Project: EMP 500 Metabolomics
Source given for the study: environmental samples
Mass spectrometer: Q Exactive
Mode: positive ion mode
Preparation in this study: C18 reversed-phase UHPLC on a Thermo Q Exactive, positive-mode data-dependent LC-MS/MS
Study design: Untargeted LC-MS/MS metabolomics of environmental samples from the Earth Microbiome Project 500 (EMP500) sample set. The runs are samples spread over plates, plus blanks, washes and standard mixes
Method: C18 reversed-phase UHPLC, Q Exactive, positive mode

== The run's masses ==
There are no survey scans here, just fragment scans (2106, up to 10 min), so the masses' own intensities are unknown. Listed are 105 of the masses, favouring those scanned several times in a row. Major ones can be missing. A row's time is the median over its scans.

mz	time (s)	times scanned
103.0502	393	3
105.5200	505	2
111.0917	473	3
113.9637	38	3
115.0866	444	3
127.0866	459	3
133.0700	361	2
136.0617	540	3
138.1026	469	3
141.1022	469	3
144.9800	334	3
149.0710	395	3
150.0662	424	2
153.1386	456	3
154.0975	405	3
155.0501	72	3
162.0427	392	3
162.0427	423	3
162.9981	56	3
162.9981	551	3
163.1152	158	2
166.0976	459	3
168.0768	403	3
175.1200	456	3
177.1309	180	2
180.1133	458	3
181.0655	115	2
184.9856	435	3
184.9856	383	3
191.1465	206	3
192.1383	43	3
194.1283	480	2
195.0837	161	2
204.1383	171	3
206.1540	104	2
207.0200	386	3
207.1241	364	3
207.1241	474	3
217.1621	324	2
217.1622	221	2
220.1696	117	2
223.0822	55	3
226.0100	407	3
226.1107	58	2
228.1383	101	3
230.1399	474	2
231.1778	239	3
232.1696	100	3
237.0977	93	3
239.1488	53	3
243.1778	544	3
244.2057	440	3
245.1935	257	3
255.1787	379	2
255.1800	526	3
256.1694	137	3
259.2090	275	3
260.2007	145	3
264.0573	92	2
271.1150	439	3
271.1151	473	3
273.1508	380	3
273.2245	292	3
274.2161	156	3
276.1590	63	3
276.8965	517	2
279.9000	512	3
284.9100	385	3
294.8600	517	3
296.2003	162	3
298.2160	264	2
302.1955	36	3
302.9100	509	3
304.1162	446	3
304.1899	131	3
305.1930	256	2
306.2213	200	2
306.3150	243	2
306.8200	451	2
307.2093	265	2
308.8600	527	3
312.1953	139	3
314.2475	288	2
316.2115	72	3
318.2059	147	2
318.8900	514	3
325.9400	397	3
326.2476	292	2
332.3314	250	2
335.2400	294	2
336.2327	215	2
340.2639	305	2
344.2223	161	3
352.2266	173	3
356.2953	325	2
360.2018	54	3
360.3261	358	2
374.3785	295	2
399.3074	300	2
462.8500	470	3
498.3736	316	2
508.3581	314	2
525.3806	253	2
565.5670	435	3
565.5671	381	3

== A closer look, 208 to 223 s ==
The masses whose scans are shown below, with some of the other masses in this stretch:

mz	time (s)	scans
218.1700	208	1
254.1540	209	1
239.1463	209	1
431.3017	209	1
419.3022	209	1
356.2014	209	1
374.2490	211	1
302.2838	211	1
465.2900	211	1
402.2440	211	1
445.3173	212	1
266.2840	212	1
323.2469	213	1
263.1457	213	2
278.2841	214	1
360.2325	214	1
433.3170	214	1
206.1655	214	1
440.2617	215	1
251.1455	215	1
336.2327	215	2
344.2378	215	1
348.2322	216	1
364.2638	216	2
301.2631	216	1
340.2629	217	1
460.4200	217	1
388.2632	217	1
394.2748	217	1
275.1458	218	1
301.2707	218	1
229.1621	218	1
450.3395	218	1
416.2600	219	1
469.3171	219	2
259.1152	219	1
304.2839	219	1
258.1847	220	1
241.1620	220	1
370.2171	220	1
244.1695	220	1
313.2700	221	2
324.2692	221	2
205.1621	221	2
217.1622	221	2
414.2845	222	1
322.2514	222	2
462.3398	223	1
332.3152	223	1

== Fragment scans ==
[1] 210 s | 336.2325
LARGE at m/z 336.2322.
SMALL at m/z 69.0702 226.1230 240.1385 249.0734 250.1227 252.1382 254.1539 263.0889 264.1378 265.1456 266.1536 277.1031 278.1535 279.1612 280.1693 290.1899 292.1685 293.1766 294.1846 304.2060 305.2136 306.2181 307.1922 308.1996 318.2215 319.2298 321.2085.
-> The ion is C23H30NO+.
Peak assignments:
- 69.0702 C5H9+
- 226.1230 C15H16NO+
- 240.1385 C16H18NO+ (loss of C7H12)
- 250.1227 C17H16NO+ (loss of C6H14)
- 252.1382 C17H18NO+ (loss of C6H12)
- 254.1539 C17H20NO+ (loss of C6H10)
- 264.1378 C18H18NO+ (loss of C5H12)
- 265.1456 C18H19NO+•
- 266.1536 C18H20NO+ (loss of C5H10)
- 278.1535 C19H20NO+ (loss of C4H10)
- 279.1612 C19H21NO+•
- 280.1693 C19H22NO+ (loss of C4H8)
- 290.1899 C21H24N+ (loss of C2H6O)
- 292.1685 C20H22NO+ (loss of C3H8)
- 293.1766 C20H23NO+•
- 294.1846 C20H24NO+ (loss of C3H6)
- 304.2060 C22H26N+ (loss of CH4O)
- 305.2136 C22H27N+•
- 307.1922 C21H25NO+•
- 308.1996 C21H26NO+ (loss of C2H4)
- 318.2215 C23H28N+ (loss of H2O)
- 319.2298 C23H29N+•
- 321.2085 C22H27NO+•
- 336.2322 C23H30NO+ (precursor)

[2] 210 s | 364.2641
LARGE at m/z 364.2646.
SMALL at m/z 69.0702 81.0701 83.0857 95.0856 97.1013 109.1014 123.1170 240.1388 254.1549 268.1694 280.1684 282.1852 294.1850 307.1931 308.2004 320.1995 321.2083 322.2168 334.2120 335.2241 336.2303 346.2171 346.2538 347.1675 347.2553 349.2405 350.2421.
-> The ion is C25H34NO+.
Peak assignments:
- 69.0702 C5H9+
- 81.0701 C6H9+
- 83.0857 C6H11+
- 95.0856 C7H11+
- 97.1013 C7H13+
- 109.1014 C8H13+
- 123.1170 C9H15+
- 240.1388 C16H18NO+
- 254.1549 C17H20NO+
- 268.1694 C18H22NO+ (loss of C7H12)
- 280.1684 C19H22NO+ (loss of C6H12)
- 282.1852 C19H24NO+ (loss of C6H10)
- 294.1850 C20H24NO+ (loss of C5H10)
- 307.1931 C21H25NO+•
- 308.2004 C21H26NO+ (loss of C4H8)
- 320.1995 C22H26NO+ (loss of C3H8)
- 321.2083 C22H27NO+•
- 322.2168 C22H28NO+ (loss of C3H6)
- 335.2241 C23H29NO+•
- 346.2538 C25H32N+ (loss of H2O)
- 349.2405 C24H31NO+•
- 364.2646 C25H34NO+ (precursor)

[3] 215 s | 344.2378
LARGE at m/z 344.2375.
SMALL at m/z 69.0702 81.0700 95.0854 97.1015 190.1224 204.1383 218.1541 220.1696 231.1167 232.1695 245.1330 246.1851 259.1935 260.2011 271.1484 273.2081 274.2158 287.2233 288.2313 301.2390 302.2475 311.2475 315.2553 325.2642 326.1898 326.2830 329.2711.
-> Small ions: 97.1015 C7H13+, 95.0854 C7H11+, 81.0700 C6H9+, 69.0702 C5H9+. Formula: undetermined. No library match.

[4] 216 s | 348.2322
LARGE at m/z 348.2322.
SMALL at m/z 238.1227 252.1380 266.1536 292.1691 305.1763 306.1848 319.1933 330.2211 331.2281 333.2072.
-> Ion C24H30NO+, likely [M+H]+ of C24H29NO; structure open.
Peak assignments:
- 238.1227 C16H16NO+
- 252.1380 C17H18NO+ (loss of C7H12)
- 266.1536 C18H20NO+ (loss of C6H10)
- 292.1691 C20H22NO+ (loss of C4H8)
- 305.1763 C21H23NO+•
- 306.1848 C21H24NO+ (loss of C3H6)
- 319.1933 C22H25NO+•
- 330.2211 C24H28N+ (loss of H2O)
- 331.2281 C24H29N+•
- 333.2072 C23H27NO+•
- 348.2322 C24H30NO+ (precursor)

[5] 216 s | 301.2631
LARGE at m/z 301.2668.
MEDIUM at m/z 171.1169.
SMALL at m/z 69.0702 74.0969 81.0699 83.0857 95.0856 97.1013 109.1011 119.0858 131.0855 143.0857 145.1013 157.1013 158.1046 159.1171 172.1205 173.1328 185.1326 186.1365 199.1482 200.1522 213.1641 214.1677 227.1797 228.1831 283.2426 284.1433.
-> Small ions: 173.1328 C13H17+, 171.1169 C13H15+, 159.1171 C12H15+, 157.1013 C12H13+, 145.1013 C11H13+, 143.0857 C11H11+, 131.0855 C10H11+, 119.0858 C9H11+, 109.1011 C8H13+, 97.1013 C7H13+, 95.0856 C7H11+, 83.0857 C6H11+, 81.0699 C6H9+, 74.0969 C4H12N+, 69.0702 C5H9+. Tentative formulas, best first: C20H33N2+ 0.19. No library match.

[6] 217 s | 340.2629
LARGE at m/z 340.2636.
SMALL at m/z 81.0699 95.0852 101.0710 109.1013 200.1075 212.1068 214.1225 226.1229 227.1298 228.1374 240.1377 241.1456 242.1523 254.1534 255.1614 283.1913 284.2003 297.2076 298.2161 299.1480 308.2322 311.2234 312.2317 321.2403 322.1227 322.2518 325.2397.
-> Tentative composition C23H34NO+.
Peak assignments:
- 81.0699 C6H9+
- 95.0852 C7H11+
- 109.1013 C8H13+
- 200.1075 C13H14NO+
- 212.1068 C14H14NO+
- 214.1225 C14H16NO+
- 226.1229 C15H16NO+
- 227.1298 C15H17NO+•
- 228.1374 C15H18NO+
- 240.1377 C16H18NO+
- 241.1456 C16H19NO+•
- 254.1534 C17H20NO+ (loss of C6H14)
- 255.1614 C17H21NO+•
- 284.2003 C19H26NO+ (loss of C4H8)
- 297.2076 C20H27NO+•
- 298.2161 C20H28NO+ (loss of C3H6)
- 311.2234 C21H29NO+•
- 312.2317 C21H30NO+ (loss of C2H4)
- 322.2518 C23H32N+ (loss of H2O)
- 325.2397 C22H31NO+•
- 340.2636 C23H34NO+ (precursor)
Chance of each structure for C23H33NO [M+H]+:
- 2-[3-methyl-5-pentyl-2,6-di(propan-2-yl)-4-pyridinyl]phenol, CCCCCc1c(C(C)C)nc(C(C)C)c(C)c1-c1ccccc1O 0.13
- 2-(2,6-diethylphenyl)-5-heptan-4-yl-4-methoxypyridine, CCCC(CCC)c1cnc(-c2c(CC)cccc2CC)cc1OC 0.03
- other 0.84

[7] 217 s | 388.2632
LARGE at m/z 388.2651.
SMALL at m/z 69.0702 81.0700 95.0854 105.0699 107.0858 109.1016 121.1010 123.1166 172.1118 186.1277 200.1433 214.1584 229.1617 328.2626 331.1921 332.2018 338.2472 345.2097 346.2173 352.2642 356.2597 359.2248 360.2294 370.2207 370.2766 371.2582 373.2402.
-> Losses from the precursor: C3H6 to 346.2173, C4H8 to 332.2018. Small ions: 172.1118 C12H14N+, 123.1166 C9H15+, 121.1010 C9H13+, 109.1016 C8H13+, 107.0858 C8H11+, 105.0699 C8H9+, 95.0854 C7H11+, 81.0700 C6H9+, 69.0702 C5H9+. Formula: undetermined. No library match.

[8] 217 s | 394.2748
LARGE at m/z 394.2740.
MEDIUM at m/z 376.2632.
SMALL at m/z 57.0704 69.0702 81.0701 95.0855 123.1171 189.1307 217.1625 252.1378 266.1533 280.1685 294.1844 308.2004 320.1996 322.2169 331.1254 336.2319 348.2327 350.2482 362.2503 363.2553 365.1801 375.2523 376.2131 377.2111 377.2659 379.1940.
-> Tentative composition C26H36NO2+.
Peak assignments:
- 57.0704 C4H9+
- 69.0702 C5H9+
- 81.0701 C6H9+
- 95.0855 C7H11+
- 123.1171 C9H15+
- 252.1378 C17H18NO+
- 266.1533 C18H20NO+
- 280.1685 C19H22NO+
- 294.1844 C20H24NO+
- 308.2004 C21H26NO+ (loss of C5H10O)
- 320.1996 C22H26NO+ (loss of C4H10O)
- 322.2169 C22H28NO+ (loss of C4H8O)
- 336.2319 C23H30NO+ (loss of C3H6O)
- 348.2327 C24H30NO+ (loss of C2H6O)
- 350.2482 C24H32NO+ (loss of C2H4O)
- 362.2503 C25H32NO+ (loss of CH4O)
- 376.2632 C26H34NO+ (loss of H2O)
- 394.2740 C26H36NO2+ (precursor)

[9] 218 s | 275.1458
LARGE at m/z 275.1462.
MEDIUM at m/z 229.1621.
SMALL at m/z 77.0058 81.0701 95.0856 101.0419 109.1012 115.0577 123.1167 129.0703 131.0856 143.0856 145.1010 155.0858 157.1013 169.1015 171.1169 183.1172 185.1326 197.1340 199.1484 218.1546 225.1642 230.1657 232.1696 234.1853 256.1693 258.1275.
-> Small ions: 171.1169 C13H15+, 169.1015 C13H13+, 157.1013 C12H13+, 155.0858 C12H11+, 145.1010 C11H13+, 143.0856 C11H11+, 131.0856 C10H11+, 129.0703 C10H9+, 123.1167 C9H15+, 109.1012 C8H13+, 95.0856 C7H11+, 81.0701 C6H9+. Formula: undetermined. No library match.

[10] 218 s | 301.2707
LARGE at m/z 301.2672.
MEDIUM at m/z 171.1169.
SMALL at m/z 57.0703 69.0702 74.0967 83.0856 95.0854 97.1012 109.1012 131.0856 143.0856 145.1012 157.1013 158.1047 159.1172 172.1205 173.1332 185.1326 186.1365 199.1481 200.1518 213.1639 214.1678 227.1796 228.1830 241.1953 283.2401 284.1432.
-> Small ions: 97.1012 C7H13+, 95.0854 C7H11+, 83.0856 C6H11+, 74.0967 C4H12N+, 69.0702 C5H9+, 57.0703 C4H9+. Formula: undetermined. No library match.

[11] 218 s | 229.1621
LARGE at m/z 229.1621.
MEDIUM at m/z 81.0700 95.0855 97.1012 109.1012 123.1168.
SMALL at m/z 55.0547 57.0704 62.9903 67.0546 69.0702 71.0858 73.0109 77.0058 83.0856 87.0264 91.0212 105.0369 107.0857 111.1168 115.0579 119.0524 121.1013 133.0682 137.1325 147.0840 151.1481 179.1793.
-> Ion C13H25OS+, likely [M+H]+ of C13H24OS; structure open.
Peak assignments:
- 55.0547 C4H7+
- 57.0704 C4H9+
- 62.9903 CH3OS+
- 67.0546 C5H7+
- 69.0702 C5H9+
- 71.0858 C5H11+
- 73.0109 C3H5S+
- 77.0058 C2H5OS+
- 81.0700 C6H9+
- 83.0856 C6H11+
- 87.0264 C4H7S+
- 91.0212 C3H7OS+
- 95.0855 C7H11+
- 97.1012 C7H13+
- 105.0369 C4H9OS+
- 107.0857 C8H11+
- 109.1012 C8H13+
- 111.1168 C8H15+
- 115.0579 C6H11S+
- 119.0524 C5H11OS+
- 121.1013 C9H13+
- 123.1168 C9H15+
- 133.0682 C6H13OS+ (loss of C7H12)
- 137.1325 C10H17+ (loss of C3H8OS)
- 147.0840 C7H15OS+ (loss of C6H10)
- 151.1481 C11H19+ (loss of C2H6OS)
- 179.1793 C13H23+ (loss of H2OS)
- 229.1621 C13H25OS+ (precursor)

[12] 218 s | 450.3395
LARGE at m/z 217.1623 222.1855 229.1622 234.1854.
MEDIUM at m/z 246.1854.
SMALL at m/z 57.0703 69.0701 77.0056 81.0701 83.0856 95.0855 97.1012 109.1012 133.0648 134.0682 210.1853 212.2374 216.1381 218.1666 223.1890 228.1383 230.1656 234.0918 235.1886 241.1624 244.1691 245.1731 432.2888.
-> Tentative formulas, best first: C27H48NO2S+ 0.12. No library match.

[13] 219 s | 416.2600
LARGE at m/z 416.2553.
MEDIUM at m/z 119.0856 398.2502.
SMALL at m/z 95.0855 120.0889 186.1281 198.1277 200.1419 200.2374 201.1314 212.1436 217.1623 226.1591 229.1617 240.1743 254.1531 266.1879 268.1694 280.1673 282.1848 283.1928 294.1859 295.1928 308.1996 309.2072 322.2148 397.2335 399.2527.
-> Losses from the precursor: H2O to 398.2502. Tentative formulas, best first: C28H34NO2+ 0.78. If C28H34NO2+: peaks explained: 398.2502 C28H32NO+, 308.1996 C21H26NO+, 294.1859 C20H24NO+, 282.1848 C19H24NO+, 268.1694 C18H22NO+, 254.1531 C17H20NO+, 240.1743 C17H22N+, 226.1591 C16H20N+, 212.1436 C15H18N+, 198.1277 C14H16N+, 186.1281 C13H16N+, 119.0856 C9H11+, 95.0855 C7H11+. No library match.

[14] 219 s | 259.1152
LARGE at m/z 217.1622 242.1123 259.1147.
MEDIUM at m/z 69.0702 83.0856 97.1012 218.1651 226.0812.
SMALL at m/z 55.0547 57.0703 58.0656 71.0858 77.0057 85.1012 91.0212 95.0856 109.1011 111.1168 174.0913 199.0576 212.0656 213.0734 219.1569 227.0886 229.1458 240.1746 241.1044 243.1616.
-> Tentative composition C10H20NaO6+. This ion alone may not settle the call.

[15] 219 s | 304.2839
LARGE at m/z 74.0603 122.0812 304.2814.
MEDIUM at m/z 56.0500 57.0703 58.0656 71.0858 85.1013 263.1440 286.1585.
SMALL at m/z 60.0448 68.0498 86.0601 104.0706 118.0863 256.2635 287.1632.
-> Tentative formulas, best first: C17H38NO3+ 0.57. If C17H38NO3+: fragments: 256.2635 C16H34NO+, 122.0812 C4H12NO3+, 118.0863 C5H12NO2+, 86.0601 C4H8NO+, 85.1013 C6H13+, 74.0603 C3H8NO+, 71.0858 C5H11+, 60.0448 C2H6NO+, 58.0656 C3H8N+, 57.0703 C4H9+, 56.0500 C3H6N+. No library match.

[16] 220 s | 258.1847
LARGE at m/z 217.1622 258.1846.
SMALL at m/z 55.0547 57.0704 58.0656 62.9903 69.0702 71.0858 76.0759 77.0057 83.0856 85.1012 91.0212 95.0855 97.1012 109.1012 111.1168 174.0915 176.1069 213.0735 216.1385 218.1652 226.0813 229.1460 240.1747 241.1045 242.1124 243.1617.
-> Tentative composition C17H24NO+.

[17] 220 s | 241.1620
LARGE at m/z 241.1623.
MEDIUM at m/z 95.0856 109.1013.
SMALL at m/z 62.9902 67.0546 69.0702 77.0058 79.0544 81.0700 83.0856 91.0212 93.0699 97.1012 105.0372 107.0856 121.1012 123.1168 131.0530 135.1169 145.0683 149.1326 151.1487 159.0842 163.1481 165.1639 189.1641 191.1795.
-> Ion C14H25OS+, likely [M+H]+ of C14H24OS; structure open.
Peak assignments:
- 62.9902 CH3OS+
- 67.0546 C5H7+
- 69.0702 C5H9+
- 77.0058 C2H5OS+
- 79.0544 C6H7+
- 81.0700 C6H9+
- 83.0856 C6H11+
- 91.0212 C3H7OS+
- 93.0699 C7H9+
- 95.0856 C7H11+
- 97.1012 C7H13+
- 107.0856 C8H11+
- 109.1013 C8H13+
- 121.1012 C9H13+
- 123.1168 C9H15+
- 131.0530 C6H11OS+
- 135.1169 C10H15+
- 145.0683 C7H13OS+ (loss of C7H12)
- 149.1326 C11H17+ (loss of C3H8OS)
- 151.1487 C11H19+ (loss of C3H6OS)
- 163.1481 C12H19+ (loss of C2H6OS)
- 165.1639 C12H21+ (loss of C2H4OS)
- 189.1641 C14H21+
- 191.1795 C14H23+ (loss of H2OS)
- 241.1623 C14H25OS+ (precursor)

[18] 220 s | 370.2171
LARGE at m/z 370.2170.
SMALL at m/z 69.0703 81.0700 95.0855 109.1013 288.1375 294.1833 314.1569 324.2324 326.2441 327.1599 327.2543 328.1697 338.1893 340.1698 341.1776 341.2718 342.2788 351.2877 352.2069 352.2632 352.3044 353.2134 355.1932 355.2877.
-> Losses from the precursor: H2O to 352.2069, C3H6 to 328.1697. Tentative formulas, best first: C26H28NO+ 0.89. The first would be C26H27NO as [M+H]+. If C26H28NO+: assigned product ions: 352.2069 C26H26N+, 340.1698 C24H22NO+, 338.1893 C25H24N+, 328.1697 C23H22NO+, 288.1375 C20H18NO+, 109.1013 C8H13+, 95.0855 C7H11+, 81.0700 C6H9+, 69.0703 C5H9+. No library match.

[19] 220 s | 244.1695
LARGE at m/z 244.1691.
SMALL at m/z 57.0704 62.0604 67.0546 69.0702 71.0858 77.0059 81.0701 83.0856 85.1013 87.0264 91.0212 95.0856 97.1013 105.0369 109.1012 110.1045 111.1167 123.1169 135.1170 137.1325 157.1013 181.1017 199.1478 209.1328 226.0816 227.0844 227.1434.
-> Tentative composition C16H22NO+.
Peak assignments:
- 57.0704 C4H9+
- 62.0604 C2H8NO+
- 67.0546 C5H7+
- 69.0702 C5H9+
- 71.0858 C5H11+
- 81.0701 C6H9+
- 83.0856 C6H11+
- 85.1013 C6H13+
- 95.0856 C7H11+
- 97.1013 C7H13+
- 109.1012 C8H13+
- 111.1167 C8H15+
- 123.1169 C9H15+
- 135.1170 C10H15+
- 137.1325 C10H17+
- 157.1013 C12H13+ (loss of C4H9NO)
- 181.1017 C14H13+
- 199.1478 C15H19+ (loss of CH3NO)
- 209.1328 C16H17+ (loss of H2O + NH3)
- 227.1434 C16H19O+ (loss of NH3)
- 244.1691 C16H22NO+ (precursor)

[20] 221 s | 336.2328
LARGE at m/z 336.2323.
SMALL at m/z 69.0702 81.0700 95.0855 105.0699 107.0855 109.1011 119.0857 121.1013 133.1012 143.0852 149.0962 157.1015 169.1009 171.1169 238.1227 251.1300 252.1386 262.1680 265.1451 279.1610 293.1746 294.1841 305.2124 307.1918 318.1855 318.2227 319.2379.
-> Tentative composition C23H30NO+.
Peak assignments:
- 69.0702 C5H9+
- 81.0700 C6H9+
- 95.0855 C7H11+
- 105.0699 C8H9+
- 107.0855 C8H11+
- 109.1011 C8H13+
- 119.0857 C9H11+
- 121.1013 C9H13+
- 133.1012 C10H13+
- 143.0852 C11H11+
- 149.0962 C10H13O+
- 157.1015 C12H13+
- 169.1009 C13H13+
- 171.1169 C13H15+
- 238.1227 C16H16NO+ (loss of C7H14)
- 251.1300 C17H17NO+•
- 252.1386 C17H18NO+ (loss of C6H12)
- 265.1451 C18H19NO+•
- 279.1610 C19H21NO+•
- 294.1841 C20H24NO+ (loss of C3H6)
- 305.2124 C22H27N+•
- 307.1918 C21H25NO+•
- 318.2227 C23H28N+ (loss of H2O)
- 336.2323 C23H30NO+ (precursor)

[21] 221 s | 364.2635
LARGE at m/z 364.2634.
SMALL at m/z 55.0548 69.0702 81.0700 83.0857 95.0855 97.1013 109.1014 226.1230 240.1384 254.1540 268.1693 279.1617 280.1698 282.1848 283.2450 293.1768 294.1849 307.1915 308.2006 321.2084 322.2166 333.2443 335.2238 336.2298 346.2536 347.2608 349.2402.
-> The ion is C25H34NO+.
Peak assignments:
- 55.0548 C4H7+
- 69.0702 C5H9+
- 81.0700 C6H9+
- 83.0857 C6H11+
- 95.0855 C7H11+
- 97.1013 C7H13+
- 109.1014 C8H13+
- 226.1230 C15H16NO+
- 240.1384 C16H18NO+
- 254.1540 C17H20NO+
- 268.1693 C18H22NO+ (loss of C7H12)
- 279.1617 C19H21NO+•
- 280.1698 C19H22NO+ (loss of C6H12)
- 282.1848 C19H24NO+ (loss of C6H10)
- 293.1768 C20H23NO+•
- 294.1849 C20H24NO+ (loss of C5H10)
- 308.2006 C21H26NO+ (loss of C4H8)
- 321.2084 C22H27NO+•
- 322.2166 C22H28NO+ (loss of C3H6)
- 333.2443 C24H31N+•
- 335.2238 C23H29NO+•
- 346.2536 C25H32N+ (loss of H2O)
- 347.2608 C25H33N+•
- 349.2402 C24H31NO+•
- 364.2634 C25H34NO+ (precursor)

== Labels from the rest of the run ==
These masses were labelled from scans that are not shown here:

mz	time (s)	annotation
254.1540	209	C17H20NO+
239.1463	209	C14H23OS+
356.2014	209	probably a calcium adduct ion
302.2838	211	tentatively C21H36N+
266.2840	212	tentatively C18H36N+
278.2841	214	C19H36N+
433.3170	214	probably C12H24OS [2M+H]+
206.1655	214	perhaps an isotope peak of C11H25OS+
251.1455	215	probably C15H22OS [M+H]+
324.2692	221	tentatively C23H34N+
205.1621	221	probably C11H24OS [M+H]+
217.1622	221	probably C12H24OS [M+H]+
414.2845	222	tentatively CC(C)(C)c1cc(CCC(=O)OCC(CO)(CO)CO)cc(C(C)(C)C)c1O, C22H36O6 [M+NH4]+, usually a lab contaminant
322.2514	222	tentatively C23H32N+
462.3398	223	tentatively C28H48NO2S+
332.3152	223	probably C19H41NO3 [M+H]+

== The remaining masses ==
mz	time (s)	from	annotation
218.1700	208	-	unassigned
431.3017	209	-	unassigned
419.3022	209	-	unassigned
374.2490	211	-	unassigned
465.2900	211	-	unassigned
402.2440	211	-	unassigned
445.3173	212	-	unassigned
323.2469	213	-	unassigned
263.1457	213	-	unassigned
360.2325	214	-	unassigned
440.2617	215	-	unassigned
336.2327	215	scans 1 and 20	C23H30NO+
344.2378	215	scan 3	unassigned
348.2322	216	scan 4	probably C24H29NO [M+H]+
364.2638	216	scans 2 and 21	C25H34NO+
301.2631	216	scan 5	unassigned
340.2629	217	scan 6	tentatively C23H34NO+
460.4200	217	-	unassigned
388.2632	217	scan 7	unassigned
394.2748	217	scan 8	tentatively C26H36NO2+
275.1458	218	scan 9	unassigned
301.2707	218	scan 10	unassigned
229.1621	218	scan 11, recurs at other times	probably C13H24OS [M+H]+ (perhaps background, or a peak's tail)
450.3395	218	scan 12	unassigned
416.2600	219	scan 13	unassigned
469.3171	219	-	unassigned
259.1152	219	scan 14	tentatively C10H20NaO6+
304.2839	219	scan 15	unassigned
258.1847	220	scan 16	tentatively C17H24NO+
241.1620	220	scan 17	probably C14H24OS [M+H]+
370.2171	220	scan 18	unassigned
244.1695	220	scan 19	tentatively C16H22NO+
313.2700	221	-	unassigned